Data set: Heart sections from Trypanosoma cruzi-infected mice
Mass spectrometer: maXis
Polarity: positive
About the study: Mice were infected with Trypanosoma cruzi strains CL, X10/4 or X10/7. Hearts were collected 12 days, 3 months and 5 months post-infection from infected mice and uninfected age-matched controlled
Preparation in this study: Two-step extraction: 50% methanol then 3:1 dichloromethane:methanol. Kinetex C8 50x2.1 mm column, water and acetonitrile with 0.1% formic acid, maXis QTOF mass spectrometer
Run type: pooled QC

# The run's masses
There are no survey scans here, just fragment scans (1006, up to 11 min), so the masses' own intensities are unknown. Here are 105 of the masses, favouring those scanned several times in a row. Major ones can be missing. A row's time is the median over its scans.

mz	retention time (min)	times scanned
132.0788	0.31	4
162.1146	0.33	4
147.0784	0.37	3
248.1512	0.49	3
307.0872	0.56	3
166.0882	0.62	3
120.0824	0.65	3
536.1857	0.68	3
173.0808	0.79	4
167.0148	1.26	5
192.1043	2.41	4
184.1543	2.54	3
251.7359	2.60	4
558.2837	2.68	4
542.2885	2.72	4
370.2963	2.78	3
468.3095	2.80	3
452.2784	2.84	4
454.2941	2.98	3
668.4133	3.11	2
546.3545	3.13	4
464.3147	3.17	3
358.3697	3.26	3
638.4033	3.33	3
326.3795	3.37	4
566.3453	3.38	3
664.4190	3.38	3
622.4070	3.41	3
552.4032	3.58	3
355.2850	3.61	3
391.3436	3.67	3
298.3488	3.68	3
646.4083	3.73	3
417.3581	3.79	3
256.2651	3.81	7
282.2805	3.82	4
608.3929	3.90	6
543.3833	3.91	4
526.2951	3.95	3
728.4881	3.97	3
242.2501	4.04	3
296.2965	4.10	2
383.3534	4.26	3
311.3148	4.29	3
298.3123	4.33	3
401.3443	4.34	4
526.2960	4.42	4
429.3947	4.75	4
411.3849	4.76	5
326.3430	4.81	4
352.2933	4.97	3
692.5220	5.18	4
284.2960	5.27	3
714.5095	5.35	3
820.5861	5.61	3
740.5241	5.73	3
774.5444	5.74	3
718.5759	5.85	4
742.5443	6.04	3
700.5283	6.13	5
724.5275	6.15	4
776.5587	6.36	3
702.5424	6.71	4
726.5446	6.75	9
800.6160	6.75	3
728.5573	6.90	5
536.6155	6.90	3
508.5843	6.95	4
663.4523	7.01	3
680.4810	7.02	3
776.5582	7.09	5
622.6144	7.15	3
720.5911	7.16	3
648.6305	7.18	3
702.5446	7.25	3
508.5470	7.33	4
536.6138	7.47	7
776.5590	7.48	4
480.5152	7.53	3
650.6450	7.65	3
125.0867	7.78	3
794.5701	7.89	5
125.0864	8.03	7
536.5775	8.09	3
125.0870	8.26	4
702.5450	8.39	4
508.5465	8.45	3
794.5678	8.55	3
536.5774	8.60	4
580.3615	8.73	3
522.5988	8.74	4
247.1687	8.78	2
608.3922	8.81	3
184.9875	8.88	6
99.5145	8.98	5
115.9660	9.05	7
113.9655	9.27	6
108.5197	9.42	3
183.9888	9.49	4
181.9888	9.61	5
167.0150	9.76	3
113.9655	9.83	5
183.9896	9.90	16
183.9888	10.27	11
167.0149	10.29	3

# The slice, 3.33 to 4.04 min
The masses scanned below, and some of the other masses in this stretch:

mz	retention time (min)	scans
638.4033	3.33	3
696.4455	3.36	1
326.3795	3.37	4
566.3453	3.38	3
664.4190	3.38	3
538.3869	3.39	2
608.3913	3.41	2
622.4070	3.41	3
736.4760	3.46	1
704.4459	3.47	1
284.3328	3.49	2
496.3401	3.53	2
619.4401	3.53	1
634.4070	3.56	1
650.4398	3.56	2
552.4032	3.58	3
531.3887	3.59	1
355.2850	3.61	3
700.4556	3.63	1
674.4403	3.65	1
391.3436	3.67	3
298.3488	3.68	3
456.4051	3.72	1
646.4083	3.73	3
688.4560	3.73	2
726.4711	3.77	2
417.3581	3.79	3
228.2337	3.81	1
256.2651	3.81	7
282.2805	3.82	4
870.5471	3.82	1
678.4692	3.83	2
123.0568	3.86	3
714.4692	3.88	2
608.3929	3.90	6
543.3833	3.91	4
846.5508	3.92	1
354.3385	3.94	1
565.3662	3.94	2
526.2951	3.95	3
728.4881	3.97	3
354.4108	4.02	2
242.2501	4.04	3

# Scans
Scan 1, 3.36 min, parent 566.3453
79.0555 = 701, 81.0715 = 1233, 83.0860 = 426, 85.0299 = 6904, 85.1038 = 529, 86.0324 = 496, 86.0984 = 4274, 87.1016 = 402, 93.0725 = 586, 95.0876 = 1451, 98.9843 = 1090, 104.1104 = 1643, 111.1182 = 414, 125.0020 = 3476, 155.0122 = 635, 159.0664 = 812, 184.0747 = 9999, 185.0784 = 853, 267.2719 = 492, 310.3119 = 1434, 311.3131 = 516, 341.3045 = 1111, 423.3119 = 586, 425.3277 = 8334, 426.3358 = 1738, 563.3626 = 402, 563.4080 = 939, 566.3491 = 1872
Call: Ion formula C27H53NO9P+; adduct and structure open. Likely class: Glycerophospholipids.
Peak formulas, by exact mass:
  566.3491: precursor
  426.3358: C21H49NO5P+
  425.3277: C25H45O5+
  423.3119: C25H43O5+
  341.3045: C21H41O3+
  310.3119: C20H40NO+
  159.0664: C7H11O4+
  111.1182: C8H15+
  98.9843: H4O4P+
  86.0984: C5H12N+
  85.0299: C4H5O2+
  83.0860: C6H11+
  81.0715: C6H9+
  79.0555: C6H7+

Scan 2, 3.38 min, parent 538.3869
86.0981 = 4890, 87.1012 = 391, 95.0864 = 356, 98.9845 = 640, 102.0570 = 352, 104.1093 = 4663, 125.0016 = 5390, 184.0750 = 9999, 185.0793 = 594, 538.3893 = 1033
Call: C27H56NO7P, seen as [M+H]+: LPC 19:0.
Peak formulas, by exact mass:
  538.3893: precursor
  98.9845: H4O4P+
  86.0981: C5H12N+

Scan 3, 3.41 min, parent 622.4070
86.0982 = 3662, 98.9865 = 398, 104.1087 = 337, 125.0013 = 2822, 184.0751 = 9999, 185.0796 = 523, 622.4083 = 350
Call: Likely formula C31H61NO9P ([M]+, ion C31H61NO9P+). Likely class: Glycerophospholipids.
Peak formulas, by exact mass:
  622.4083: precursor
  86.0982: C5H12N+

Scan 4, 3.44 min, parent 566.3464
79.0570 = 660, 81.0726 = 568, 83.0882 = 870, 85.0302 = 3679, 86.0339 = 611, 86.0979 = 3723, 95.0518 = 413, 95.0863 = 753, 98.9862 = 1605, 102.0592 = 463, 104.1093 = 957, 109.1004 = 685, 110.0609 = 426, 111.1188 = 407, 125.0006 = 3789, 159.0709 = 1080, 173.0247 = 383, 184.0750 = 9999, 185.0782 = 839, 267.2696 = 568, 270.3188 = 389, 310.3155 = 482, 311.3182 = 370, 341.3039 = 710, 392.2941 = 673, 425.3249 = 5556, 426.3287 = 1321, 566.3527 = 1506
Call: Ion formula C27H53NO9P+; adduct and structure open.
Peak formulas, by exact mass:
  425.3249: C25H45O5+
  392.2941: C20H43NO4P+
  341.3039: C21H41O3+
  267.2696: C18H35O+
  111.1188: C8H15+
  110.0609: C6H8NO+
  109.1004: C8H13+
  95.0863: C7H11+
  86.0979: C5H12N+
  85.0302: C4H5O2+

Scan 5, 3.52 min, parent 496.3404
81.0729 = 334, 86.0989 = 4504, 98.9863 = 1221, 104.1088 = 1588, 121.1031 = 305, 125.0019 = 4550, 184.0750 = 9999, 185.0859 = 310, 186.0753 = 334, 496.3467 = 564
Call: Ion formula C24H51NO7P+; adduct and structure open.
Peak formulas, by exact mass:
  104.1088: C5H14NO+

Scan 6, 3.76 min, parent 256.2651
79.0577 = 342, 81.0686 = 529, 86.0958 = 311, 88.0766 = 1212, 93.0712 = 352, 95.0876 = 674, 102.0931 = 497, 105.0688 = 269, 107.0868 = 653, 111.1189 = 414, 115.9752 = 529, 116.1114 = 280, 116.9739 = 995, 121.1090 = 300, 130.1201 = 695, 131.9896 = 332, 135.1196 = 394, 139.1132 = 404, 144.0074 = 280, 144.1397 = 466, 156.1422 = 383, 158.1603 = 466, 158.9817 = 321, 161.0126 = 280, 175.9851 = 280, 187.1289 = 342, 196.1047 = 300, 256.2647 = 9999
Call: Ion formula C16H34NO+; adduct and structure open. This scan alone may not settle the call.

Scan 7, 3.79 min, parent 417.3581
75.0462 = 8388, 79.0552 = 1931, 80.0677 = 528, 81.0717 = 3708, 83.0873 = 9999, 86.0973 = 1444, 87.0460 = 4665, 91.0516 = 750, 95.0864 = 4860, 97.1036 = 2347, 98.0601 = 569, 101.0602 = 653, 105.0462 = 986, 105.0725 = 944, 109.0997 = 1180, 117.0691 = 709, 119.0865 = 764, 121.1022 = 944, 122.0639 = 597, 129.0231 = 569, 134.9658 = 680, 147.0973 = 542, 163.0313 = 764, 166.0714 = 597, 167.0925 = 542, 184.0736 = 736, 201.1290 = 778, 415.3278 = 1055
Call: Low-mass fragments fit 121.1022 C9H13+, 95.0864 C7H11+, 87.0460 C4H7O2+, 86.0973 C5H12N+, 83.0873 C6H11+, 81.0717 C6H9+, 79.0552 C6H7+.

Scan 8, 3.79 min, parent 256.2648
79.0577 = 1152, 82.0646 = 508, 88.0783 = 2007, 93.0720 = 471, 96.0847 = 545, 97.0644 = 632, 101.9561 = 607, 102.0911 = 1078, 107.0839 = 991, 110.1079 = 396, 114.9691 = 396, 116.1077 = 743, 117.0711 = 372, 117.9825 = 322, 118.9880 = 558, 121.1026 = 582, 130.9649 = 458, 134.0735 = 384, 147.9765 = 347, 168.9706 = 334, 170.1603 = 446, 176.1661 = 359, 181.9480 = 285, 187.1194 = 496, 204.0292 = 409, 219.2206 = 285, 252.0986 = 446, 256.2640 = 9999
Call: Ion formula C16H34NO+; adduct and structure open. This scan alone may not settle the call.

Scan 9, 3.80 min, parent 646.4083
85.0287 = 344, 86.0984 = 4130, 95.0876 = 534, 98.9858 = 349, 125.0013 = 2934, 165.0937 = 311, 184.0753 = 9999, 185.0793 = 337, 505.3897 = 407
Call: Tentative composition C33H61NO9P+.
Peak formulas, by exact mass:
  505.3897: C31H53O5+
  86.0984: C5H12N+

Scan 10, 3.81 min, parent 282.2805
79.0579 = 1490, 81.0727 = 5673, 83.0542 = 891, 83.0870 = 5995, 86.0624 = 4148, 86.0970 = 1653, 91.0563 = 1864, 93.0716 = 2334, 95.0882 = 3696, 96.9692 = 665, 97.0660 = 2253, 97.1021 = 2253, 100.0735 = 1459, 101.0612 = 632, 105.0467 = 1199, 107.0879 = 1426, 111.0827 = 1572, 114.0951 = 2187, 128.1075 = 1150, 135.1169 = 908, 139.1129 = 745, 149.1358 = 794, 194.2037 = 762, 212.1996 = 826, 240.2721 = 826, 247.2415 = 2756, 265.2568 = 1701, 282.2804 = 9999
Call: Ion formula C18H36NO+; adduct and structure open. This scan alone may not settle the call.

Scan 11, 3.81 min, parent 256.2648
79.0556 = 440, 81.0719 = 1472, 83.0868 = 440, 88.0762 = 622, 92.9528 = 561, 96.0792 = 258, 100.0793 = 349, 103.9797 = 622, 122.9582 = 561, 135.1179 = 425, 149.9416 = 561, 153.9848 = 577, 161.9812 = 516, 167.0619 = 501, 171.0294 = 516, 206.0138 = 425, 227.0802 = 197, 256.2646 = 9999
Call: Ion formula C16H34NO+; adduct and structure open. This scan alone may not settle the call.

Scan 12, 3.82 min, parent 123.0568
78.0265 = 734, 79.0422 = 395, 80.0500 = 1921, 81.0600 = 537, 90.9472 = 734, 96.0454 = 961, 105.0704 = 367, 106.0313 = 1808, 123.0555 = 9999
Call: Likely formula C6H6N2O ([M+H]+, ion C6H7N2O+).

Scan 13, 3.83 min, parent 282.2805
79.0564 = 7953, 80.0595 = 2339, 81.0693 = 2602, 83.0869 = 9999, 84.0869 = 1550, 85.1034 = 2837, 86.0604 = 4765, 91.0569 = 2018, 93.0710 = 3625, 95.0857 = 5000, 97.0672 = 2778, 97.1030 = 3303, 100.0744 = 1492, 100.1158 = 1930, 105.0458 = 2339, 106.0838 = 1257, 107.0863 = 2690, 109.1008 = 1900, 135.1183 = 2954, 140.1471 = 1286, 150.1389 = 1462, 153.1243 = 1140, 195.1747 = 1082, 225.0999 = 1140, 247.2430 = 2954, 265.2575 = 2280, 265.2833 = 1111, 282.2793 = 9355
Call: Ion formula C18H36NO+; adduct and structure open.
Peak formulas, by exact mass:
  282.2793: precursor
  247.2430: C18H31+ (H2O + NH3 lost)
  195.1747: C13H23O+ (C5H13N lost)
  135.1183: C10H15+
  109.1008: C8H13+
  107.0863: C8H11+
  100.0744: C5H10NO+
  97.1030: C7H13+
  95.0857: C7H11+
  93.0710: C7H9+
  86.0604: C4H8NO+
  83.0869: C6H11+
  81.0693: C6H9+

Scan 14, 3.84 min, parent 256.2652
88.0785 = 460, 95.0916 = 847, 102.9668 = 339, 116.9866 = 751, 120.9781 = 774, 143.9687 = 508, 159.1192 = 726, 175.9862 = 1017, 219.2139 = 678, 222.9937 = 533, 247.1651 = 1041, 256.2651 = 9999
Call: Tentative composition C16H34NO+. This scan alone may not settle the call.

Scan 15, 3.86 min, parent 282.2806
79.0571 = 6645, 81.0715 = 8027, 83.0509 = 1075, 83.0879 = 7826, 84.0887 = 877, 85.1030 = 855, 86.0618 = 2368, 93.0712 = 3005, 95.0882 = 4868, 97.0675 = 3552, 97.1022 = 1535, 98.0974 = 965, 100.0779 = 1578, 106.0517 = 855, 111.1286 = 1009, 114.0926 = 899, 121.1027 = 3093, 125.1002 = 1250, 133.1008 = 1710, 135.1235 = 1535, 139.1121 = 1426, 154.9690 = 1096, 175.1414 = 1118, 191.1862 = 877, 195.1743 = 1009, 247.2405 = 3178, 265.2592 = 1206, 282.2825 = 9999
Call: Ion formula C18H36NO+; adduct and structure open.

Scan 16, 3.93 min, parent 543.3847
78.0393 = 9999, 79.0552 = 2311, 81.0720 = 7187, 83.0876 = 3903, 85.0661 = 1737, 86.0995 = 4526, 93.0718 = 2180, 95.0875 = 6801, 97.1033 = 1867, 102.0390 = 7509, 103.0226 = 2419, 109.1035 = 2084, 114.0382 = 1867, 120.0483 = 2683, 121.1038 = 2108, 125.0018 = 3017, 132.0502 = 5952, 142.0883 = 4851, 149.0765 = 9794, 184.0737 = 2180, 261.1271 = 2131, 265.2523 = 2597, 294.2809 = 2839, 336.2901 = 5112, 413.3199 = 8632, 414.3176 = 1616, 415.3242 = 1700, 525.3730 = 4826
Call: Likely formula C29H54N2O5S ([M+H]+, ion C29H55N2O5S+).
Candidates for C29H54N2O5S [M+H]+, with the chance of each:
  CCCCCCCCC=CCCCCCCCC(=O)SCCNC(=O)CCNC(=O)C(O)C(C)(C)CO (in silico): 6%
  CCCCCCCCC=CCCCCCCCC(=O)NCCSC(=O)CCNC(=O)C(O)C(C)(C)CO: 4%
  none of these: 90%
Peak formulas, by exact mass:
  525.3730: C29H53N2O4S+ (H2O lost)
  336.2901: C21H38NO2+
  294.2809: C19H36NO+
  265.2523: C18H33O+
  142.0883: C7H12NO2+
  120.0483: C4H10NOS+
  114.0382: C5H8NS+
  103.0226: C4H7OS+
  102.0390: C4H8NS+
  95.0875: C7H11+
  93.0718: C7H9+
  85.0661: C5H9O+
  79.0552: C6H7+

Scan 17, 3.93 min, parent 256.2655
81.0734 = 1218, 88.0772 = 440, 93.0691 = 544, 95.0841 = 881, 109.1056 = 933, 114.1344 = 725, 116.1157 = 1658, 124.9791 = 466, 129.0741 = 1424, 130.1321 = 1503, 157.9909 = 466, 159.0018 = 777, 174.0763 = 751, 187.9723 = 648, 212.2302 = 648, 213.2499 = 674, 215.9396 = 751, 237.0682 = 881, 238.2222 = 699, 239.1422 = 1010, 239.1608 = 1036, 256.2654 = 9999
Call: Tentative composition C16H34NO+. This scan alone may not settle the call.

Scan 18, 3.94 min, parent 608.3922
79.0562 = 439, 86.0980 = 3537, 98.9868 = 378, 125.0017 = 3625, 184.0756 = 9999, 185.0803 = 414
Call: Tentatively the lipid PC 22:1;O (C30H58NO9P, [M+H]+).
Peak formulas, by exact mass:
  86.0980: C5H12N+
  79.0562: C6H7+

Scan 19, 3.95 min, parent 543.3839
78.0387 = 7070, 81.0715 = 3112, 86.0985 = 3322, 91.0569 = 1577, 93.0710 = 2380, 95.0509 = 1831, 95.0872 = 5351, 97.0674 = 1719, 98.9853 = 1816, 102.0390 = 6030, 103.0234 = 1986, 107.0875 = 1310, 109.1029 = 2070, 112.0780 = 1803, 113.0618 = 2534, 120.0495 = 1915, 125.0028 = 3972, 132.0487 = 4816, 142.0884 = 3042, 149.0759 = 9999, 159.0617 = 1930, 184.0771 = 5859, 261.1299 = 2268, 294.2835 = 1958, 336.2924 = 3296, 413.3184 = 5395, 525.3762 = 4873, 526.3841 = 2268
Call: Neutral losses: H2O to 525.3762. Low-mass fragments fit 109.1029 C8H13+, 107.0875 C8H11+, 95.0872 C7H11+, 95.0509 C6H7O+, 93.0710 C7H9+, 81.0715 C6H9+.

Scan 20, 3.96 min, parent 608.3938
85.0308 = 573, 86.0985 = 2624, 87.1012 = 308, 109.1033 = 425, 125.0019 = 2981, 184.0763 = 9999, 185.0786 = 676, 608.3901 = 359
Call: Tentatively the lipid PC 22:1;O (C30H58NO9P, [M+H]+).
Peak formulas, by exact mass:
  608.3901: precursor
  184.0763: C12H10NO+

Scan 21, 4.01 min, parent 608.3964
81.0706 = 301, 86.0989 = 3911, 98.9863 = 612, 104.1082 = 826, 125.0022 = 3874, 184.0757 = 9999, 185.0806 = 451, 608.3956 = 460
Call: Tentatively the lipid PC 22:1;O (C30H58NO9P, [M+H]+).
Peak formulas, by exact mass:
  608.3956: precursor
  104.1082: C5H14NO+

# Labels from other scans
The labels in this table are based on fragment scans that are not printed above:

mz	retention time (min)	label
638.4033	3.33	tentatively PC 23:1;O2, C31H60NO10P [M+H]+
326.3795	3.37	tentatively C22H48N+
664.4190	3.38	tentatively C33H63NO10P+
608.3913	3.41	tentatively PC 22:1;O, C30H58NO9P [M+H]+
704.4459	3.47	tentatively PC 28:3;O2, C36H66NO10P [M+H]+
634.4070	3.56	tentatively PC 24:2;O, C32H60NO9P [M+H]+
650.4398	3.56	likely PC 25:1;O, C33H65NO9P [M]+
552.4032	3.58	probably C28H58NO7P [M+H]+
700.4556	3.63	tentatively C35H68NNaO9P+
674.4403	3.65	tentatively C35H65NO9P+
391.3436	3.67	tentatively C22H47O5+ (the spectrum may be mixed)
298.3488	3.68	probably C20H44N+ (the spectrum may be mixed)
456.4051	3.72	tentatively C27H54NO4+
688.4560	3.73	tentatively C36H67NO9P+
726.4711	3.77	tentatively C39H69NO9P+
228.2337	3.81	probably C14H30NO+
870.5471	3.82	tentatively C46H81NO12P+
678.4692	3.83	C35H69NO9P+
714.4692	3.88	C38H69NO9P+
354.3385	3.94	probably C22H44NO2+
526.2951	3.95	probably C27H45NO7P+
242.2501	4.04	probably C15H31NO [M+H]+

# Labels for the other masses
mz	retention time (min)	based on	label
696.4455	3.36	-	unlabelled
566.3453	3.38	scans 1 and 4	C27H53NO9P+
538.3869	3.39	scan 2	putatively LPC 19:0, C27H56NO7P [M+H]+
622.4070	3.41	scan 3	probably C31H61NO9P [M]+
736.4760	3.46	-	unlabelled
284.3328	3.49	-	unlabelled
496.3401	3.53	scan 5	C24H51NO7P+
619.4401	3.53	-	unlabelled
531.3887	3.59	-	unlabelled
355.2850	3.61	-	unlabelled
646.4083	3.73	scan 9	tentatively C33H61NO9P+
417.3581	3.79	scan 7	unlabelled
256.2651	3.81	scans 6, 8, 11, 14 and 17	probably C16H34NO+
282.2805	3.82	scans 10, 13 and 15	probably C18H36NO+
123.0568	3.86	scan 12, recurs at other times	probably C6H6N2O [M+H]+ (perhaps background, or a peak's tail)
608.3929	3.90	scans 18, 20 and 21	tentatively PC 22:1;O, C30H58NO9P [M+H]+
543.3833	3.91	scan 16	probably C29H54N2O5S [M+H]+
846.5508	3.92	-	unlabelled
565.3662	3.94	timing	probably [M+Na]+ of the molecule that gives 543.3833 (C29H54N2O5S)
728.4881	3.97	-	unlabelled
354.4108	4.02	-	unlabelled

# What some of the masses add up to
- At 3.91 min, 2 masses probably come from one molecule, C29H54N2O5S: 543.3833 [M+H]+ and 565.3662 [M+Na]+.